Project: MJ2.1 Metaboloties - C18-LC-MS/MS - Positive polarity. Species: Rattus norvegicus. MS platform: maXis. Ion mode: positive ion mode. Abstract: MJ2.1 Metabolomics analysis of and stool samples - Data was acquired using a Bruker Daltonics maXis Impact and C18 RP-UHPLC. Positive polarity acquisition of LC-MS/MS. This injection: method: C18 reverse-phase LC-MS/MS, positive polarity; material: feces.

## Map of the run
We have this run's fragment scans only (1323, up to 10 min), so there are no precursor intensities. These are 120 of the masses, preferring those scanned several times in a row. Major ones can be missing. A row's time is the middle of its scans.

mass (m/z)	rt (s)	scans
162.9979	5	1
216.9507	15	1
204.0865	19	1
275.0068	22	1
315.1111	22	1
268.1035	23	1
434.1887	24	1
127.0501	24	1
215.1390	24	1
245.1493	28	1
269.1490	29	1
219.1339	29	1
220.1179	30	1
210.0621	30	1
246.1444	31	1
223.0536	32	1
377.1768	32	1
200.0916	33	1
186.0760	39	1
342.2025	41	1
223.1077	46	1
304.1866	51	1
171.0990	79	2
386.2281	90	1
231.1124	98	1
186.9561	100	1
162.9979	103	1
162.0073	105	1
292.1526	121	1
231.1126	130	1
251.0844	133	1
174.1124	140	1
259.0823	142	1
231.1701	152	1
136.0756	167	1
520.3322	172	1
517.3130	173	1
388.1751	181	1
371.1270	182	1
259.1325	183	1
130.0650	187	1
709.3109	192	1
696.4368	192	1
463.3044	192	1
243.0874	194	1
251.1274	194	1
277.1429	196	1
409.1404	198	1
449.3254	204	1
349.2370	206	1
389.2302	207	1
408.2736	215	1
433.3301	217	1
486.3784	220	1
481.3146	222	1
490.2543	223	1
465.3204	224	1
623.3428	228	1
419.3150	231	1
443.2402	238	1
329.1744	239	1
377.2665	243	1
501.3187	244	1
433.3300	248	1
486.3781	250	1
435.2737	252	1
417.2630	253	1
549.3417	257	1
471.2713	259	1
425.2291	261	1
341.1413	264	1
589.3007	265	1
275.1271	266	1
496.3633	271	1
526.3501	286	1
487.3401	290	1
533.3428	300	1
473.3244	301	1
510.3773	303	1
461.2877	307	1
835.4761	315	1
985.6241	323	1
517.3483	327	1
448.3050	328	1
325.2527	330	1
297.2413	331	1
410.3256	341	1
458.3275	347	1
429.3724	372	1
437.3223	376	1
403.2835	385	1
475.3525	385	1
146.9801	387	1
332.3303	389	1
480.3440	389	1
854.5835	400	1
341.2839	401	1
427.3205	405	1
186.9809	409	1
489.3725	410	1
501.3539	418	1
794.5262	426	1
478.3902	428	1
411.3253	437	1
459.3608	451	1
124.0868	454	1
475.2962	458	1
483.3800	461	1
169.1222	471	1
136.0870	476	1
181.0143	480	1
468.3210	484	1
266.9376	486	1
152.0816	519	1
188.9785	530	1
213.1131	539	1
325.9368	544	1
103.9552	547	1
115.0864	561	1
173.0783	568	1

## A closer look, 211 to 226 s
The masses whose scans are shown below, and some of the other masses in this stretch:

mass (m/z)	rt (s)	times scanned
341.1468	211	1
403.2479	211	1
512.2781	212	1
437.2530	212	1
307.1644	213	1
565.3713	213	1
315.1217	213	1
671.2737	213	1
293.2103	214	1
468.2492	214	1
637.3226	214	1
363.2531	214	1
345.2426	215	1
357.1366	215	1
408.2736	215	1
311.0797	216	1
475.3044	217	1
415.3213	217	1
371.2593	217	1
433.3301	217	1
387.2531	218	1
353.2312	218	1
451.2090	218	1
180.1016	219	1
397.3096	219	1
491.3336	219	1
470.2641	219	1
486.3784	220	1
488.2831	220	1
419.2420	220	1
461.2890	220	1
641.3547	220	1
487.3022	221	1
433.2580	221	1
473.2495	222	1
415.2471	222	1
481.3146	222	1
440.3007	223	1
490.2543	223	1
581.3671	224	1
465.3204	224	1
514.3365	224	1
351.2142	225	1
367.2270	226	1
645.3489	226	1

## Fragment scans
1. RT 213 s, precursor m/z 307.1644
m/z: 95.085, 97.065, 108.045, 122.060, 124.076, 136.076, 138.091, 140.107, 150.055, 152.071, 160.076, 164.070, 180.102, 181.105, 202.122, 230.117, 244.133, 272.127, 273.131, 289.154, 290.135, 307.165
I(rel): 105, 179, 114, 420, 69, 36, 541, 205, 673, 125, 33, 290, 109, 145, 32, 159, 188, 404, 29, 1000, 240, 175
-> Ion formula C16H23N2O4+; adduct and structure open.

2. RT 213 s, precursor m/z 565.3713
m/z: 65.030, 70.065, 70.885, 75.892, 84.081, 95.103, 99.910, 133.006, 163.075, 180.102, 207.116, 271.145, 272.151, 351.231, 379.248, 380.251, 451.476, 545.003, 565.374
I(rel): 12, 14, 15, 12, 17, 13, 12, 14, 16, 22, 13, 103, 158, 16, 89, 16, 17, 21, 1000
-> Low-mass fragments fit 84.081 C5H10N+, 70.065 C4H8N+. No formula scored well. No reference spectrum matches.

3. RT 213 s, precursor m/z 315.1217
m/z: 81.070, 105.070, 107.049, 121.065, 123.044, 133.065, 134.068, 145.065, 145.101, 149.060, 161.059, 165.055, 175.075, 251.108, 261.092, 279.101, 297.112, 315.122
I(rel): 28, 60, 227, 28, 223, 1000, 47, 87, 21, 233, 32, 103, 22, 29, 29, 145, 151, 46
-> Precursor loses H2O to 297.112, 2 H2O to 279.101. C18H19O5+; most likely C18H18O5 as [M+H]+. No structure assigned. Likely class: Furanoid lignans.
Chance of each structure for C18H18O5 [M+H]+:
5-Hydroxyenterolactone, O=C1OCC(Cc2cccc(O)c2)C1Cc1cc(O)cc(O)c1, p=26%
4'-Hydroxyenterolactone, O=C1OCC(Cc2ccc(O)c(O)c2)C1Cc1cccc(O)c1, p=10%
4-Hydroxyenterolactone, O=C1OCC(Cc2cccc(O)c2)C1Cc1ccc(O)c(O)c1, p=8%
6'-Hydroxyenterolactone, O=C1OCC(Cc2cc(O)ccc2O)C1Cc1cccc(O)c1, p=4%
6-Hydroxyenterolactone, O=C1OCC(Cc2cccc(O)c2)C1Cc1cc(O)ccc1O, p=4%
not listed, p=48%

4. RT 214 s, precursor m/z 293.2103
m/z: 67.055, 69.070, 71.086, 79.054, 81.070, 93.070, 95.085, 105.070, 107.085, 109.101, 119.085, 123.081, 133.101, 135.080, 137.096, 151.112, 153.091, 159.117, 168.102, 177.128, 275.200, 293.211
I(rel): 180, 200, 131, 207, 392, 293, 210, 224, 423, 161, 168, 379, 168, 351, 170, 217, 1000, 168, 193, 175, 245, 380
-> Ion formula C18H29O3+; adduct and structure open.

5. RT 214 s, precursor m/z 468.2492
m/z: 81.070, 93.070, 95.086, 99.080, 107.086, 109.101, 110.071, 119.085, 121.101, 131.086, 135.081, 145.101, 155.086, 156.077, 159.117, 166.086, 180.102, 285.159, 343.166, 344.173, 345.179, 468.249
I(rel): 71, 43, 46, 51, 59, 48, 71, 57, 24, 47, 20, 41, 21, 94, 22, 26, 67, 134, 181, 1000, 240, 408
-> Best ion formula, uncertain: C26H34N3O5+. Possibly formed in the source.

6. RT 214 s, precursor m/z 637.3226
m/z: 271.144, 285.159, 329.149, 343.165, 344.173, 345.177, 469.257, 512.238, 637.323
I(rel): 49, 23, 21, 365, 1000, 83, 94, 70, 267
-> Best ion formula, uncertain: C34H45N4O8+. Another ion of the same compound would help confirm this.

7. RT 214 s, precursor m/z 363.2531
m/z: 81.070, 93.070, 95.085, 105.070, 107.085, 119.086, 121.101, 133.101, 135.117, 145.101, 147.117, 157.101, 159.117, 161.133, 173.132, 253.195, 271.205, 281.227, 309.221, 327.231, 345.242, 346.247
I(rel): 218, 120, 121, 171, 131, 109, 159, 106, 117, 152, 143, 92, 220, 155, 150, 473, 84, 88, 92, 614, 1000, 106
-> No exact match. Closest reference: cholic acid, CC(CCC(=O)O)C1CCC2C3C(O)CC4CC(O)CCC4(C)C3CC(O)C12C ([M+H-H2O]+ 391.2843), shifted by -28.0313 (-C2H4). Ion formula C22H35O4+. Treat the relationship as a lead only.

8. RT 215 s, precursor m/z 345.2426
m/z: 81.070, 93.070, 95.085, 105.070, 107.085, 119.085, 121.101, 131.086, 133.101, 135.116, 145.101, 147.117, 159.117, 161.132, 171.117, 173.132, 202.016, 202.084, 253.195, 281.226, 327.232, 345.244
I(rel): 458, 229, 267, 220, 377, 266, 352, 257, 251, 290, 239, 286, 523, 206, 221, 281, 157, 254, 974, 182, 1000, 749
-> Ion formula C22H33O3+; adduct and structure open.

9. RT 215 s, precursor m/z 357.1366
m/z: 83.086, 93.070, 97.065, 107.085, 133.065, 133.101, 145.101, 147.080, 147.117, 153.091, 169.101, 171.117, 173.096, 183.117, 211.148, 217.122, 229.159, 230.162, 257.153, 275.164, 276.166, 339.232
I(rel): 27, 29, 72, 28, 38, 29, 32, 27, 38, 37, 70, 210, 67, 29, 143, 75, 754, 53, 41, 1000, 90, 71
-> Best ion formula, uncertain: C17H25O6S+. This scan alone may not settle the call.

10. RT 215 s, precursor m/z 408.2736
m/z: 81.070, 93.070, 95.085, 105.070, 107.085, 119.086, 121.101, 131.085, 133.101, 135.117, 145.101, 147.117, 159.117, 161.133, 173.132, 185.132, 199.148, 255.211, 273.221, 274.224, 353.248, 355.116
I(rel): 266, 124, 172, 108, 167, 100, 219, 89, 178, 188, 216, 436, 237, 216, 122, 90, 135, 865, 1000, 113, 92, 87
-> C23H38NO5+; most likely C23H34O5 as [M+NH4]+. No structure assigned.

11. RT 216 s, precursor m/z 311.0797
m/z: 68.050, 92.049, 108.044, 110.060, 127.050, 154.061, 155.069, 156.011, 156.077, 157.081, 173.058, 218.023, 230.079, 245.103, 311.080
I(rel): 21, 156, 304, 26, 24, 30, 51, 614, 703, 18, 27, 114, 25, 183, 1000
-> Neutral formula C12H14N4O4S ([M+H]+); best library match Sulfadimethoxine, SMILES COc1cc(NS(=O)(=O)c2ccc(N)cc2)nc(OC)n1. Alternative with the same formula: Sulfadoxine (COc1ncnc(NS(=O)(=O)c2ccc(N)cc2)c1OC).

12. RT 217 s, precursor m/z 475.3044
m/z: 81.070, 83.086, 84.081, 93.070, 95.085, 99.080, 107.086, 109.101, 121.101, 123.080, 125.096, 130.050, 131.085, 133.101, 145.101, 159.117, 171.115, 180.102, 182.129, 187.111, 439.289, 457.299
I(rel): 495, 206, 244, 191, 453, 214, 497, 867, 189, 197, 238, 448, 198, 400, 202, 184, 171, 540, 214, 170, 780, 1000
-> Low-mass fragments fit 130.050 C5H8NO3+, 109.101 C8H13+, 107.086 C8H11+, 95.085 C7H11+, 81.070 C6H9+. No formula scored well. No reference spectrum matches.

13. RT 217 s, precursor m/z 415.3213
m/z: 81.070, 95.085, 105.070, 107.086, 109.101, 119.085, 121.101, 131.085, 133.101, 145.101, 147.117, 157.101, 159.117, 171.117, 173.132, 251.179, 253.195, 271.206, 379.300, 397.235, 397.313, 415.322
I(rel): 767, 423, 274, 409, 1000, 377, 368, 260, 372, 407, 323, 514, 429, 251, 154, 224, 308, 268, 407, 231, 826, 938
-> Ion formula C27H43O3+; adduct and structure open. Likely class: Steroids and steroid derivatives.

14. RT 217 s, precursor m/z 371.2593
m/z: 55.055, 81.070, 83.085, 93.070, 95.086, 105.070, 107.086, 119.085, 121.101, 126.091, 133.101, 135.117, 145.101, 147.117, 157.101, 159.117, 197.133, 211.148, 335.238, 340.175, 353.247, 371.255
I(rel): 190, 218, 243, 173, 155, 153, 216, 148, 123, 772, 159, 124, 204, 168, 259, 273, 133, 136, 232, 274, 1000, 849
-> Precursor loses 2 H2O to 335.238. Low-mass fragments fit 159.117 C12H15+, 157.101 C12H13+, 126.091 C7H12NO+, 83.085 C6H11+, 81.070 C6H9+. No formula scored well. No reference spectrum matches.

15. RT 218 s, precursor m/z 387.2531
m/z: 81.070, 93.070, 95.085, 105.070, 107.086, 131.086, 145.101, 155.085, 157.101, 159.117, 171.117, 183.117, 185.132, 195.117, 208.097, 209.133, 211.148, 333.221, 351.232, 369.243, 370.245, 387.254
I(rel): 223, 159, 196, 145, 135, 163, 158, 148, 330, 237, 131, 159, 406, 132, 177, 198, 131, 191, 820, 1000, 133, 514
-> Ion formula C24H35O4+; adduct and structure open. Likely class: Steroids and steroid derivatives.

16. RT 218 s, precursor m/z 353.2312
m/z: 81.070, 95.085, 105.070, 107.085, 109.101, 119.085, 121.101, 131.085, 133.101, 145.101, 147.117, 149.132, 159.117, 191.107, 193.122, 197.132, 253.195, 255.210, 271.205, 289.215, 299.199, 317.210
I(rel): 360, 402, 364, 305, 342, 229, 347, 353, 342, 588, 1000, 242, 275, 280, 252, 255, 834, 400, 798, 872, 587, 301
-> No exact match. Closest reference: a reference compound, C=CC1(C)CC(O)C2(CCC3C(C)(C(=O)O)CCCC3(C)C2=O)C1 ([M+H]+ 335.2217), shifted by +18.0106 (+H2O). Ion formula C20H33O5+. The formula is firmer than the structure.

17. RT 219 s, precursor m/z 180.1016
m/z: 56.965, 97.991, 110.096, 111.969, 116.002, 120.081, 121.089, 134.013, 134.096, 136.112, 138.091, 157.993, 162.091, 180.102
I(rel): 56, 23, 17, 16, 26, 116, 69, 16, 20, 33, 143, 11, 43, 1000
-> Ion formula C10H14NO2+; adduct and structure open.

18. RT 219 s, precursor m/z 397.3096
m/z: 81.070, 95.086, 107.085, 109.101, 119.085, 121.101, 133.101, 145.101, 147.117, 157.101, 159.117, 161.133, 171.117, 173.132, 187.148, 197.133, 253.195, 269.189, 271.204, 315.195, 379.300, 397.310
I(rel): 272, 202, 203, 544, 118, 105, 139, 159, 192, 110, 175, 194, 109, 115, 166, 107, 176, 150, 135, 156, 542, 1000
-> Ion formula C27H41O2+; adduct and structure open. Likely class: Steroids and steroid derivatives.

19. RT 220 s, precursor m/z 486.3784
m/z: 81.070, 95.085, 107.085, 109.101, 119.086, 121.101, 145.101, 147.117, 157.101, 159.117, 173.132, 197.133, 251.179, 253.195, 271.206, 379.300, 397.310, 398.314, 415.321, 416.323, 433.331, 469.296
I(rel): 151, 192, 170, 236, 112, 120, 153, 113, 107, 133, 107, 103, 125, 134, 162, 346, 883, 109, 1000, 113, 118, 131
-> C27H52NO6+; most likely C27H48O6 as [M+NH4]+. No structure assigned. Likely class: Steroids and steroid derivatives.

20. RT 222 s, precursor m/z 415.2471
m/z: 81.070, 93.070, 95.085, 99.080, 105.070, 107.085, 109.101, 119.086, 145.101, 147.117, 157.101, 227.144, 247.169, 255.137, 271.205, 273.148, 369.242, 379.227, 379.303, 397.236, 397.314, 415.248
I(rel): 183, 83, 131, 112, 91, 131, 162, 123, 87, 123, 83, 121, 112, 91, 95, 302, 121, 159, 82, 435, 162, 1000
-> Ion formula C25H35O5+; adduct and structure open.

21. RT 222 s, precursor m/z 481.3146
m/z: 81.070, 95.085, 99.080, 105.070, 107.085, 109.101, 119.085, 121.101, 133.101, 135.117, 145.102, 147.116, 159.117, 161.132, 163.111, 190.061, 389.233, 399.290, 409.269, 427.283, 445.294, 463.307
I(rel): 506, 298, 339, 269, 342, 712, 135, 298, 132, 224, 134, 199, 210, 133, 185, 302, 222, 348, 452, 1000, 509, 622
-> Ion formula C27H45O7+; adduct and structure open.
Chance of each structure for C27H44O7 [M+H]+:
CC(C(O)CCC(C)(C)O)C1CCC2(O)C3=CC(=O)C4CC(O)C(O)C(O)C4(C)C3CCC12C, p=8%
Ecdysterone, CC(C)(O)CCC(O)C(C)(O)C1CCC2(O)C3=CC(=O)C4CC(O)C(O)CC4(C)C3CCC12C, p=3%
not listed, p=89%

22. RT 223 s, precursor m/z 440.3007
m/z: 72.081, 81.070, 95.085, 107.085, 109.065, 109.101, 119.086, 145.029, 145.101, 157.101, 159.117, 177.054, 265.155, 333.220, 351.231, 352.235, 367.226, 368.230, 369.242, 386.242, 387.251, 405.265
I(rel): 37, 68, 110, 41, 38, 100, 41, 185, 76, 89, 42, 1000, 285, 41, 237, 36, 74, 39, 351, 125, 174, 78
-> C24H42NO6+; most likely C24H38O6 as [M+NH4]+. No structure assigned. Likely class: Steroids and steroid derivatives. This scan alone may not settle the call.

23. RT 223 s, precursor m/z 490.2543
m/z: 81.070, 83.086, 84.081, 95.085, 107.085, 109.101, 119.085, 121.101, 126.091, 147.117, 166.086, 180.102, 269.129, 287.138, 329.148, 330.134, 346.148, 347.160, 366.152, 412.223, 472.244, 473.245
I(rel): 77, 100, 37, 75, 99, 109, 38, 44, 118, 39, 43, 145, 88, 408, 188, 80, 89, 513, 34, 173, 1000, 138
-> Precursor loses H2O to 472.244. C25H36N3O7+; most likely C25H32N2O7 as [M+NH4]+. No structure assigned. This scan alone may not settle the call.

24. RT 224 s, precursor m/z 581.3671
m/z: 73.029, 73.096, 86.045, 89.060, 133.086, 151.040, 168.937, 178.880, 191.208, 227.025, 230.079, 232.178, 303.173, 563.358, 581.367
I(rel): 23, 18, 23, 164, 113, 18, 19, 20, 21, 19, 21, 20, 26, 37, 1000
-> Precursor loses H2O to 563.358. Best ion formula, uncertain: C32H53O9+.

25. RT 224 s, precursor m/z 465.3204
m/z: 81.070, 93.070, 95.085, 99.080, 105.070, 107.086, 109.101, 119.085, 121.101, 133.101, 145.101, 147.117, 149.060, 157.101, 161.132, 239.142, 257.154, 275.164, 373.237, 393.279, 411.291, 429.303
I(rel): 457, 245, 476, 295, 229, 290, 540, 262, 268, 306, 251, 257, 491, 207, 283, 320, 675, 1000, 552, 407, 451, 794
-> Tentatively Ecdysone, CC(C(O)CCC(C)(C)O)C1CCC2(O)C3=CC(=O)C4CC(O)C(O)CC4(C)C3CCC12C or a related isomer (C27H44O6, [M+H]+). Likely class: Steroids and steroid derivatives.
Chance of each structure for C27H44O6 [M+H]+:
Ecdysone, CC(C(O)CCC(C)(C)O)C1CCC2(O)C3=CC(=O)C4CC(O)C(O)CC4(C)C3CCC12C, p=27%
CC(C)(O)CCC(O)C(C)(O)C1CCC2C3=CC(=O)C4CC(O)C(O)CC4(C)C3CCC21C, p=6%
Ponasterone A, CC(C)CCC(O)C(C)(O)C1CCC2(O)C3=CC(=O)C4CC(O)C(O)CC4(C)C3CCC12C, p=5%
CC(C(O)CCC(C)(C)O)C1CCC2(O)C3=CCC4CC(O)C(O)C(=O)C4(C)C3CCC12C, p=3%
not listed, p=59%

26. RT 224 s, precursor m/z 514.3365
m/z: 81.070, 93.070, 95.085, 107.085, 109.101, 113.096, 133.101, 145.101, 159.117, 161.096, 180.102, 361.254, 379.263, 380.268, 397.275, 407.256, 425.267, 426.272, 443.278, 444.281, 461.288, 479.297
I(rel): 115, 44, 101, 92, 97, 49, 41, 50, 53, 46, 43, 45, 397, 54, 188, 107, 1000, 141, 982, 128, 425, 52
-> C27H48NO8+; most likely C27H44O8 as [M+NH4]+. No structure assigned. Likely class: Steroids and steroid derivatives.

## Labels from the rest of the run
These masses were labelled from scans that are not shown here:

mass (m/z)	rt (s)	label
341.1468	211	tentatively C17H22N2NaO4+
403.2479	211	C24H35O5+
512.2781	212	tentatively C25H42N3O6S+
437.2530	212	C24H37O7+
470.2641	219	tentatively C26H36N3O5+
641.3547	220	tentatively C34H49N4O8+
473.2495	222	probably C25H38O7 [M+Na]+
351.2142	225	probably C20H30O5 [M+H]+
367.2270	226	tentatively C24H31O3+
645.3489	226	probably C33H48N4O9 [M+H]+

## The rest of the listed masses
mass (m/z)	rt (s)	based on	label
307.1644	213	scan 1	C16H23N2O4+
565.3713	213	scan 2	unlabelled
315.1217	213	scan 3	probably C18H18O5 [M+H]+
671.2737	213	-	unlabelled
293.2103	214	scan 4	C18H29O3+
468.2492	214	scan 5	tentatively C26H34N3O5+
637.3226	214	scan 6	tentatively C34H45N4O8+
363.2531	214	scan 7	C22H35O4+
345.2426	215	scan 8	C22H33O3+
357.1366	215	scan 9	tentatively C17H25O6S+
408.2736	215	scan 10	probably C23H34O5 [M+NH4]+
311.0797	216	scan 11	putatively Sulfadimethoxine or an isomer, C12H14N4O4S [M+H]+, often an added standard
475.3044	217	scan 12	unlabelled
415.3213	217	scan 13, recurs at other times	C27H43O3+ (perhaps background, or a peak's tail)
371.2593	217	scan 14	unlabelled
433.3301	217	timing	probably [M+H-2H2O]+ of the molecule that gives 486.3784 (C27H48O6)
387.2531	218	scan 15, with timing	probably [M+H-2H2O]+ of the molecule that gives 440.3007 (C24H38O6)
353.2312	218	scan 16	C20H33O5+
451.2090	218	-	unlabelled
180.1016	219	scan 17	C10H14NO2+
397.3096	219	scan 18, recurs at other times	C27H41O2+ (perhaps background, or a peak's tail)
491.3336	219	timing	probably [M+Na]+ of the molecule that gives 486.3784 (C27H48O6)
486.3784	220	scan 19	probably C27H48O6 [M+NH4]+
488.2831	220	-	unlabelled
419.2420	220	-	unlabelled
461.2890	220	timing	probably [M+H-2H2O]+ of the molecule that gives 514.3365 (C27H44O8)
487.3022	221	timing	probably [M+Na]+ of the molecule that gives 465.3204 (tentatively Ecdysone or an isomer)
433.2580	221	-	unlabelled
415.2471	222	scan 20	C25H35O5+
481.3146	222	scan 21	C27H45O7+
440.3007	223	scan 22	probably C24H38O6 [M+NH4]+
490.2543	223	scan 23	probably C25H32N2O7 [M+NH4]+
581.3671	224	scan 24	tentatively C32H53O9+
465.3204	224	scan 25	tentatively Ecdysone or an isomer, C27H44O6 [M+H]+
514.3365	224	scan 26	probably C27H44O8 [M+NH4]+

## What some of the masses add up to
- At 220 s, 3 masses probably come from one molecule, C27H48O6: 486.3784 [M+NH4]+, 491.3336 [M+Na]+ and 433.3301 [M+H-2H2O]+.
- At 223 s, 2 masses probably come from one molecule, C24H38O6: 440.3007 [M+NH4]+ and 387.2531 [M+H-2H2O]+.
- At 224 s, 2 masses probably come from one molecule, tentatively Ecdysone or an isomer (C27H44O6): 465.3204 [M+H]+ and 487.3022 [M+Na]+.
- At 224 s, 2 masses probably come from one molecule, C27H44O8: 514.3365 [M+NH4]+ and 461.2890 [M+H-2H2O]+.